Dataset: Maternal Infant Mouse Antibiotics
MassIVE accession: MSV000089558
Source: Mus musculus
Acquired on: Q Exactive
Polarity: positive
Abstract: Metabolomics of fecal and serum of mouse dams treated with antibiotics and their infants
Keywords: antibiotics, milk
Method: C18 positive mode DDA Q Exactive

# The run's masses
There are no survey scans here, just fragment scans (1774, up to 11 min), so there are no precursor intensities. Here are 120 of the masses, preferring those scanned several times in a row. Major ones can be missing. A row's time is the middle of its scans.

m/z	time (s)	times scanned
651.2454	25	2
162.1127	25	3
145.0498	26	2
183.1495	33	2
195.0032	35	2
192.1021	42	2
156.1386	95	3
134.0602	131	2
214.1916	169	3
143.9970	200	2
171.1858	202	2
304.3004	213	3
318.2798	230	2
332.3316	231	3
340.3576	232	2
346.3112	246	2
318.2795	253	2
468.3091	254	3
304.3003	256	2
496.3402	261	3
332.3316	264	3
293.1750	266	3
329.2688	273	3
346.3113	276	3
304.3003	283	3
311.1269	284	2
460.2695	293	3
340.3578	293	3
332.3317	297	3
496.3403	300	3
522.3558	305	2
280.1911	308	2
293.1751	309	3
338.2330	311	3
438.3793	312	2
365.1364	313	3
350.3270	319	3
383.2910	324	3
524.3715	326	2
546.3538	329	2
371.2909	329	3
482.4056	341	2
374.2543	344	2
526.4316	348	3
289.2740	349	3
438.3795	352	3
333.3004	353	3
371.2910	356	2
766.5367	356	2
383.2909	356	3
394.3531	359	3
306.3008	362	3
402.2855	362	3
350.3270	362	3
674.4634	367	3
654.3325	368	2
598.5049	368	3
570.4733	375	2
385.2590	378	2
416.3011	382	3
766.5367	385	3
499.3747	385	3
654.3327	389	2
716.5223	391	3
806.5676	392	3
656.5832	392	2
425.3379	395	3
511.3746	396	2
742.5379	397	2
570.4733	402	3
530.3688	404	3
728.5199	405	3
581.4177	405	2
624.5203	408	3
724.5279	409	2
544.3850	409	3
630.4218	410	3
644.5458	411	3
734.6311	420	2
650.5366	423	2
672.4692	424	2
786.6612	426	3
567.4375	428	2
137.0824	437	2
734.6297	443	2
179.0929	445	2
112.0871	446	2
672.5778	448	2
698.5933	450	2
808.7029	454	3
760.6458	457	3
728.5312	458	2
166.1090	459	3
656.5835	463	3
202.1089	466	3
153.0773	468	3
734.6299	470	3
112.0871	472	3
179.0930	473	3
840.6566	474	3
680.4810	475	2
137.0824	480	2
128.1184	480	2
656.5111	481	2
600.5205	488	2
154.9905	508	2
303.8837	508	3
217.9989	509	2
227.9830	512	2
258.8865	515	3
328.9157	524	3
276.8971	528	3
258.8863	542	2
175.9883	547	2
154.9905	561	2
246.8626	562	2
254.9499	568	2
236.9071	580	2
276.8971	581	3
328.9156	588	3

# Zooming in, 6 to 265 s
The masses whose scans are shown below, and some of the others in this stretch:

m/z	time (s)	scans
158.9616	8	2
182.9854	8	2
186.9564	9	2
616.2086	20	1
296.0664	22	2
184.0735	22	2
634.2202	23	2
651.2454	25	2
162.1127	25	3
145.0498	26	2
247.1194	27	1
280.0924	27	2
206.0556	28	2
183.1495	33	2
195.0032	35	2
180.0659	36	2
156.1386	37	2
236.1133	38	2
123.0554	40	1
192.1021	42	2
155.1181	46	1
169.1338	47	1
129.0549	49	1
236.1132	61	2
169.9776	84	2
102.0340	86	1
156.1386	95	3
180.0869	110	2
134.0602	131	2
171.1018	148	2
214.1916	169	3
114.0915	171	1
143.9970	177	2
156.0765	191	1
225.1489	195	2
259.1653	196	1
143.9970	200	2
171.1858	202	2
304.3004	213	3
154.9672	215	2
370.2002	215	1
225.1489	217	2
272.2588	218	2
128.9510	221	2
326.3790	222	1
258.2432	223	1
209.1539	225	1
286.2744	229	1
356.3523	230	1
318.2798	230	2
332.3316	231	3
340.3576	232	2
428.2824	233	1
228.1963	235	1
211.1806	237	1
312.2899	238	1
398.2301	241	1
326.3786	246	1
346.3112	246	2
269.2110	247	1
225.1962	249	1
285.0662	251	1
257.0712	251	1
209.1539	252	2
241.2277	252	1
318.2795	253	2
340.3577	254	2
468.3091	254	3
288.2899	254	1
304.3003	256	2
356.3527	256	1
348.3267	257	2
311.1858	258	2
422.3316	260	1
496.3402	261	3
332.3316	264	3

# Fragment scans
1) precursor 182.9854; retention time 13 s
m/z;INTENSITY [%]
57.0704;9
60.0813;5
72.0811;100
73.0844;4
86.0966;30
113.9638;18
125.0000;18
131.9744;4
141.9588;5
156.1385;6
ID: Likely inorganic or metal-containing ion. A better scan would help confirm this. Confidence 0.78.

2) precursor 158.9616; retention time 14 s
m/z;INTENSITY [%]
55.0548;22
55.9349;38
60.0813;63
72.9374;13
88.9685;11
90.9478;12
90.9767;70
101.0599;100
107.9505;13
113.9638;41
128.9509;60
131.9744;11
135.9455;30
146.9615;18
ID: Likely salt cluster ion. A better scan would help confirm this. Confidence 0.78.

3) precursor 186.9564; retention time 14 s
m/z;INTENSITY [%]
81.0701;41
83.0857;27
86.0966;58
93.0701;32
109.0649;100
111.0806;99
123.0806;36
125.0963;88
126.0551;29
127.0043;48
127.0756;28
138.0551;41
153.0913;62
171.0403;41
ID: Likely inorganic or metal-containing ion. A better scan would help confirm this. Confidence 0.78.

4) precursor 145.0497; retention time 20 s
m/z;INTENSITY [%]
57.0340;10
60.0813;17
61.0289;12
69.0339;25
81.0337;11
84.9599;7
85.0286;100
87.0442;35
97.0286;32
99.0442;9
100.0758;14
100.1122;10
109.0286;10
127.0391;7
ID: The ion is C6H9O4+. Confidence 1.00.
Peak formulas, by exact mass:
127.0391: C6H7O3+ loss of H2O
109.0286: C6H5O2+ loss of 2 H2O
99.0442: C5H7O2+ loss of CH2O2
97.0286: C5H5O2+ loss of CH4O2
87.0442: C4H7O2+ loss of C2H2O2
85.0286: C4H5O2+ loss of C2H4O2
81.0337: C5H5O+ loss of CH2O2 + H2O
69.0339: C4H5O+ loss of C2H4O3
61.0289: C2H5O2+ loss of C4H4O2
57.0340: C3H5O+ loss of C3H4O3

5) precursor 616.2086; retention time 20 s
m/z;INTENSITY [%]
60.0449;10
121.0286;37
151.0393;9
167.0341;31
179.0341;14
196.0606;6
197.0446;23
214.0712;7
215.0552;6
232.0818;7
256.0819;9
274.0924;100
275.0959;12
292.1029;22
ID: The ion is C23H38NO18+. Confidence 0.99.
Peak formulas, by exact mass:
292.1029: C11H18NO8+
274.0924: C11H16NO7+
256.0819: C11H14NO6+
232.0818: C9H14NO6+
215.0552: C9H11O6+
214.0712: C9H12NO5+
197.0446: C9H9O5+
196.0606: C9H10NO4+
179.0341: C9H7O4+
167.0341: C8H7O4+
151.0393: C8H7O3+
121.0286: C7H5O2+
60.0449: C2H6NO+

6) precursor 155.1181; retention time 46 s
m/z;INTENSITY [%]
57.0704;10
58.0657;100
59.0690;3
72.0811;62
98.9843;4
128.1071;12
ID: The ion is C8H15N2O+. Confidence 1.00.
Peak formulas, by exact mass:
128.1071: C7H14NO+ loss of HCN
72.0811: C4H10N+ loss of C4H5NO
58.0657: C3H8N+ loss of C5H7NO
57.0704: C4H9+ loss of C4H6N2O

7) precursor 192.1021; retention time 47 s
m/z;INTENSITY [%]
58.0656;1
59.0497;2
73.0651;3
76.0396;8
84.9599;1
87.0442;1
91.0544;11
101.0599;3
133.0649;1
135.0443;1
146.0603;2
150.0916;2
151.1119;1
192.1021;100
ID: The ion is C11H14NO2+. Confidence 0.98.
Peak formulas, by exact mass:
192.1021: C11H14NO2+ precursor
150.0916: C9H12NO+ loss of C2H2O
146.0603: C9H8NO+ loss of C2H6O
135.0443: C8H7O2+ loss of C3H7N
133.0649: C9H9O+ loss of C2H5NO
101.0599: C5H9O2+ loss of C6H5N
91.0544: C7H7+
87.0442: C4H7O2+
76.0396: C2H6NO2+
73.0651: C4H9O+
59.0497: C3H7O+
58.0656: C3H8N+

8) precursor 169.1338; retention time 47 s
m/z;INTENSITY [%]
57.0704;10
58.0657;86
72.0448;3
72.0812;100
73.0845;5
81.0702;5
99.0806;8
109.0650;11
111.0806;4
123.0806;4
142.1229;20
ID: Likely formula C9H16N2O ([M+H]+, ion C9H17N2O+). Confidence 0.96.
Peak formulas, by exact mass:
142.1229: C8H16NO+ loss of HCN
123.0806: C8H11O+ loss of CH6N2
111.0806: C7H11O+ loss of C2H6N2
109.0650: C7H9O+ loss of C2H8N2
99.0806: C6H11O+ loss of C3H6N2
81.0702: C6H9+ loss of C3H8N2O
72.0812: C4H10N+ loss of C5H7NO
58.0657: C3H8N+
57.0704: C4H9+

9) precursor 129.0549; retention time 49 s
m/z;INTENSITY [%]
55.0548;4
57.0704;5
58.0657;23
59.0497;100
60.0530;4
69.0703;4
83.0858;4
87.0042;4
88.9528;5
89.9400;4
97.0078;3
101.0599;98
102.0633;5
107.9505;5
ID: The ion is C6H9O3+. Confidence 1.00.
Peak formulas, by exact mass:
101.0599: C5H9O2+ loss of CO
59.0497: C3H7O+ loss of C3H2O2
57.0704: C4H9+ loss of C2O3
55.0548: C4H7+ loss of C2H2O3

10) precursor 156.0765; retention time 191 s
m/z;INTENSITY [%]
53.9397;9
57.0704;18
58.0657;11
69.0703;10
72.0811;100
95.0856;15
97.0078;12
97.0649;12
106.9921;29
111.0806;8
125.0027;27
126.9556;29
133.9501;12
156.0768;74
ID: By mass alone: 111.0806 C7H11O+, 97.0649 C6H9O+, 95.0856 C7H11+, 72.0811 C4H10N+, 58.0657 C3H8N+, 57.0704 C4H9+.

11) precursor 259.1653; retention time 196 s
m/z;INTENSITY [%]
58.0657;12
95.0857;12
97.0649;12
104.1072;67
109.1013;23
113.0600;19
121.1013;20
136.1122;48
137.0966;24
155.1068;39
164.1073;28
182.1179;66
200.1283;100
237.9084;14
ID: The ion is C12H23N2O4+. Confidence 1.00.
Peak formulas, by exact mass:
200.1283: C10H18NO3+ loss of C2H5NO
182.1179: C10H16NO2+ loss of C2H7NO2
164.1073: C10H14NO+
155.1068: C9H15O2+
137.0966: C9H13O+
136.1122: C9H14N+
121.1013: C9H13+
113.0600: C6H9O2+
109.1013: C8H13+
104.1072: C5H14NO+
97.0649: C6H9O+
95.0857: C7H11+
58.0657: C3H8N+

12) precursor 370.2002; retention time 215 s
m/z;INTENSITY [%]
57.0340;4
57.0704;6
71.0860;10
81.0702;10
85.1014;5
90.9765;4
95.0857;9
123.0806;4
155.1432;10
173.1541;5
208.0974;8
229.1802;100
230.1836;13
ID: lysophosphatidylethanolamine; LPE 10:0; C15H32NO7P; [M+H]+. The spectrum gives chain length, not branching or attachment site.
Peak formulas, by exact mass:
229.1802: C13H25O3+
173.1541: C10H21O2+
155.1432: C10H19O+
95.0857: C7H11+
85.1014: C6H13+
81.0702: C6H9+
71.0860: C5H11+
57.0704: C4H9+

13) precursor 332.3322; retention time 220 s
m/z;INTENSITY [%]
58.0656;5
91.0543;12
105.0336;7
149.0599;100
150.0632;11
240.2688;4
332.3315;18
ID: The ion is C23H42N+. Much of the strong signal is not assigned to this ion.

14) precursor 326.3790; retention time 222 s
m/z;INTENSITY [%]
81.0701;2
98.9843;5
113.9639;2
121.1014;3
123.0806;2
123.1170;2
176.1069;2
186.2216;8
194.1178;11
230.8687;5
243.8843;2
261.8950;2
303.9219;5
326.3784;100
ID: By mass alone: 123.1170 C9H15+, 123.0806 C8H11O+, 121.1014 C9H13+, 81.0701 C6H9+.

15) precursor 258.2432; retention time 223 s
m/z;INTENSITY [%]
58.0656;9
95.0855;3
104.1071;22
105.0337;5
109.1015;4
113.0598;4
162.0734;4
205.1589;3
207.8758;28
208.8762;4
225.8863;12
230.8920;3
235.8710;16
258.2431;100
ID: Likely formula C15H31NO2 ([M+H]+, ion C15H32NO2+).

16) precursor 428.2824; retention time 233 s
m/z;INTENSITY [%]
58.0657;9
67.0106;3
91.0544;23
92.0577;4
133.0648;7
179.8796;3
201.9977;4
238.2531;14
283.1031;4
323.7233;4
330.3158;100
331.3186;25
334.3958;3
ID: By mass alone: 91.0544 C7H7+, 58.0657 C3H8N+. Ranked ion formulas (unconfirmed): C23H42NO4S+, score 0.11.

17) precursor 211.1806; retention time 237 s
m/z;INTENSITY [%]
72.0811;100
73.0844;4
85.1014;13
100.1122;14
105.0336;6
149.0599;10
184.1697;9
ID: The ion is C12H23N2O+. Confidence 0.99.
Peak formulas, by exact mass:
184.1697: C11H22NO+ loss of HCN
105.0336: C7H5O+
100.1122: C6H14N+
85.1014: C6H13+
72.0811: C4H10N+

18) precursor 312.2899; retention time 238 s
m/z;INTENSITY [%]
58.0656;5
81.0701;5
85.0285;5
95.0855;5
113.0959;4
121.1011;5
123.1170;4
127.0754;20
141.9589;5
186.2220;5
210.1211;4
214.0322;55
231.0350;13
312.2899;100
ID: Tentative composition C19H38NO2+.

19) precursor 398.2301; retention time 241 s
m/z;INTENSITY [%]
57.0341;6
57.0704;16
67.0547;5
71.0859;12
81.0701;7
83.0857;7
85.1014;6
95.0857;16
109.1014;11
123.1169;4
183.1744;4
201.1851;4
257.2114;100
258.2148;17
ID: Lipid: LPE 12:0 (C17H36NO7P, [M+H]+).
Peak formulas, by exact mass:
257.2114: C15H29O3+
201.1851: C12H25O2+
183.1744: C12H23O+
109.1014: C8H13+
95.0857: C7H11+
85.1014: C6H13+
83.0857: C6H11+
81.0701: C6H9+
71.0859: C5H11+
67.0547: C5H7+
57.0704: C4H9+
57.0341: C3H5O+

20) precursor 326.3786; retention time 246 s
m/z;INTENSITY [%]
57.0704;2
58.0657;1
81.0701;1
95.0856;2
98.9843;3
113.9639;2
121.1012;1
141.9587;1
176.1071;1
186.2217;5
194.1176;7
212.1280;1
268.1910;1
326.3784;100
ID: Tentative composition C22H48N+.

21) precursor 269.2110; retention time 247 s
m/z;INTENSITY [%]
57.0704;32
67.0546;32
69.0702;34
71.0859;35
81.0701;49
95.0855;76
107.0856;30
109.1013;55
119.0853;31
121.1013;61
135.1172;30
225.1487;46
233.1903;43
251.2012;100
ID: The ion is C16H29O3+. Confidence 0.99.
Peak formulas, by exact mass:
251.2012: C16H27O2+ loss of H2O
233.1903: C16H25O+ loss of 2 H2O
225.1487: C13H21O3+ loss of C3H8
135.1172: C10H15+
121.1013: C9H13+
119.0853: C9H11+
109.1013: C8H13+
107.0856: C8H11+
95.0855: C7H11+
81.0701: C6H9+
71.0859: C5H11+
69.0702: C5H9+
67.0546: C5H7+
57.0704: C4H9+

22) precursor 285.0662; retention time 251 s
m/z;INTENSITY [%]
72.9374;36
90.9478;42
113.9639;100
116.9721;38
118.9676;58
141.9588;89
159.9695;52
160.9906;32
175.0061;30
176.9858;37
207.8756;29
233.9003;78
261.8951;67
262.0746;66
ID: Not annotated.

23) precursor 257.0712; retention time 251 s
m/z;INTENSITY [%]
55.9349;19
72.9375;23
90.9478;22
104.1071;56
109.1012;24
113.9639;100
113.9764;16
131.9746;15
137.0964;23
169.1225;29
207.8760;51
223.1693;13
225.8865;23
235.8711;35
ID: Unassigned.

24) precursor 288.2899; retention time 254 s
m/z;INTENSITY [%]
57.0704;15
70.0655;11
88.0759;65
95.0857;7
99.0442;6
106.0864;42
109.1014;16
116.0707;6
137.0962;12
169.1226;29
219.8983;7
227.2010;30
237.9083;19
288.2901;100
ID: The ion is C17H38NO2+. Confidence 0.99.
Peak formulas, by exact mass:
288.2901: C17H38NO2+ precursor
109.1014: C8H13+
95.0857: C7H11+
57.0704: C4H9+

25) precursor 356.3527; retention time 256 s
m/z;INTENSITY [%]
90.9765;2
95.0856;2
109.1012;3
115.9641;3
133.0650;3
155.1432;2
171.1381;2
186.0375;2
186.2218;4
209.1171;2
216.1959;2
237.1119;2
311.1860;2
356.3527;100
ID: The ion is C22H46NO2+. Confidence 0.98.
Peak formulas, by exact mass:
356.3527: C22H46NO2+ precursor
216.1959: C12H26NO2+
186.2218: C12H28N+
171.1381: C10H19O2+
155.1432: C10H19O+
109.1012: C8H13+
95.0856: C7H11+

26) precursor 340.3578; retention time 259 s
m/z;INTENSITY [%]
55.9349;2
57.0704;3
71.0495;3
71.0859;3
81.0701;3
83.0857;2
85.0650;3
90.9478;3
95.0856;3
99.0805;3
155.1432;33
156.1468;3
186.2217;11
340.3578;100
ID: The ion is C22H46NO+. Confidence 0.99.
Peak formulas, by exact mass:
340.3578: C22H46NO+ precursor
186.2217: C12H28N+
155.1432: C10H19O+
99.0805: C6H11O+
95.0856: C7H11+
85.0650: C5H9O+
83.0857: C6H11+
81.0701: C6H9+
71.0859: C5H11+
71.0495: C4H7O+
57.0704: C4H9+

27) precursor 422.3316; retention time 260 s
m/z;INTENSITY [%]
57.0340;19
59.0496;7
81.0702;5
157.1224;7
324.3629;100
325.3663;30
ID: By mass alone: 157.1224 C9H17O2+, 81.0702 C6H9+, 59.0496 C3H7O+, 57.0340 C3H5O+.

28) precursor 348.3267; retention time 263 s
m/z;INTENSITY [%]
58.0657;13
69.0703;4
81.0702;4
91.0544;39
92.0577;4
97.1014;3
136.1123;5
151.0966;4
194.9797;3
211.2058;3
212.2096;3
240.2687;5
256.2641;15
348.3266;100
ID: Likely formula C23H42NO ([M]+, ion C23H42NO+). Confidence 0.87. Class: Benzene and substituted derivatives.
Peak formulas, by exact mass:
348.3266: C23H42NO+ precursor
256.2641: C16H34NO+ loss of C7H8
240.2687: C16H34N+
211.2058: C14H27O+
136.1123: C9H14N+
97.1014: C7H13+
91.0544: C7H7+
81.0702: C6H9+
69.0703: C5H9+
58.0657: C3H8N+
Possible structures for C23H42NO [M]+ (probability):
8% CCCCCCCCCCCCC(O)C[N+](C)(C)Cc1ccccc1 (in silico)
3% CC(O)CCCCCCCCCCCC[N+](C)(C)Cc1ccccc1 (in silico)
89% none of these

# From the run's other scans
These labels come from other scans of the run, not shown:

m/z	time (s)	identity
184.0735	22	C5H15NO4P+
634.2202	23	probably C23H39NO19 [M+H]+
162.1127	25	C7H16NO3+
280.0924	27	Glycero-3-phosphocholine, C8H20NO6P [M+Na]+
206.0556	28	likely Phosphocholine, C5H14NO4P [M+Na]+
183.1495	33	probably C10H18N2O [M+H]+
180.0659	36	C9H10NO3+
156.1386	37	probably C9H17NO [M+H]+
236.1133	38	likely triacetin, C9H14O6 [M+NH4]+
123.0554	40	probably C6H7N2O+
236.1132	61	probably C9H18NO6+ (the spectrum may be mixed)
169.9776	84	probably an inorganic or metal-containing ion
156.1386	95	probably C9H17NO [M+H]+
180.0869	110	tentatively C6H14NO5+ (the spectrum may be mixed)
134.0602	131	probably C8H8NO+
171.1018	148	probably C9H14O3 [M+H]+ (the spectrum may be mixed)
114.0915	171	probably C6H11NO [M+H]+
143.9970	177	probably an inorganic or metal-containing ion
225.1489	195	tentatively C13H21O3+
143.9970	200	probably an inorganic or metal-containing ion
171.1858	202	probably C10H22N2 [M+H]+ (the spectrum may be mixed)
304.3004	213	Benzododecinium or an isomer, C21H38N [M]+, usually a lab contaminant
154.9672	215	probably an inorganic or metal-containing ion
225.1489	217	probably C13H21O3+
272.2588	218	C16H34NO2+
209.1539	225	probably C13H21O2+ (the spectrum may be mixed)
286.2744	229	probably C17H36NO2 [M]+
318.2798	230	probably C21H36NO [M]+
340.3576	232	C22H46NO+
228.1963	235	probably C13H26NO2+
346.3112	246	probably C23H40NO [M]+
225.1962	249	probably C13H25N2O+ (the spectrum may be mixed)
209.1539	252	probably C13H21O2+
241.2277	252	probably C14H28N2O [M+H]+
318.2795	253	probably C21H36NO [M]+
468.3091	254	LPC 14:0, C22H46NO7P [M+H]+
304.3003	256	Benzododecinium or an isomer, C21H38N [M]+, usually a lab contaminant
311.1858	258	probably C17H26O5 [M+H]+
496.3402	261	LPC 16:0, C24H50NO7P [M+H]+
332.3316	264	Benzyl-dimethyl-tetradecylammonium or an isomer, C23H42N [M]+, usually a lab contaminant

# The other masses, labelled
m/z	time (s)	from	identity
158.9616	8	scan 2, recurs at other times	probably a salt cluster ion (perhaps background, or a peak's tail)
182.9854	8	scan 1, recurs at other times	probably an inorganic or metal-containing ion (perhaps background, or a peak's tail)
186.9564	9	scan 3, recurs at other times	probably an inorganic or metal-containing ion (perhaps background, or a peak's tail)
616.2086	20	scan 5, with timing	probably [M+H-H2O]+ of the molecule that gives 634.2202 (C23H39NO19)
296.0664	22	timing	probably [M+K]+ of the molecule that gives 280.0924 (Glycero-3-phosphocholine)
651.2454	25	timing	probably [M+NH4]+ of the molecule that gives 634.2202 (C23H39NO19)
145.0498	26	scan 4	C6H9O4+
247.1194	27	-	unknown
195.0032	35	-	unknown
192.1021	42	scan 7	C11H14NO2+
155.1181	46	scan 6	C8H15N2O+
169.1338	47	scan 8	probably C9H16N2O [M+H]+
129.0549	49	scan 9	C6H9O3+
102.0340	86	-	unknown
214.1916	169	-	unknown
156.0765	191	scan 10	unknown
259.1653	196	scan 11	C12H23N2O4+
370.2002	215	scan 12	LPE 10:0, C15H32NO7P [M+H]+
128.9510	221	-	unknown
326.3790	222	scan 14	unknown
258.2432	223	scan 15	probably C15H31NO2 [M+H]+
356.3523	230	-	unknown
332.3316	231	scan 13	probably C23H42N+ (the spectrum may be mixed)
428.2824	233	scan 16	unknown
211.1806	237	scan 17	C12H23N2O+
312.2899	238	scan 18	tentatively C19H38NO2+
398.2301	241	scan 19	LPE 12:0, C17H36NO7P [M+H]+
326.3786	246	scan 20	tentatively C22H48N+
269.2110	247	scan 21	C16H29O3+
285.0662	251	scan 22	unknown
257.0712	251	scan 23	unknown
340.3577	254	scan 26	C22H46NO+
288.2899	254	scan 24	C17H38NO2+
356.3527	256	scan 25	C22H46NO2+
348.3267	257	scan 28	probably C23H42NO [M]+
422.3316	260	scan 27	unknown

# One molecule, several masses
- At 23 s, 3 masses probably come from one molecule, C23H39NO19: 634.2202 [M+H]+, 651.2454 [M+NH4]+ and 616.2086 [M+H-H2O]+.
- At 27 s, 2 masses probably come from one molecule, Glycero-3-phosphocholine (C8H20NO6P): 280.0924 [M+Na]+ and 296.0664 [M+K]+.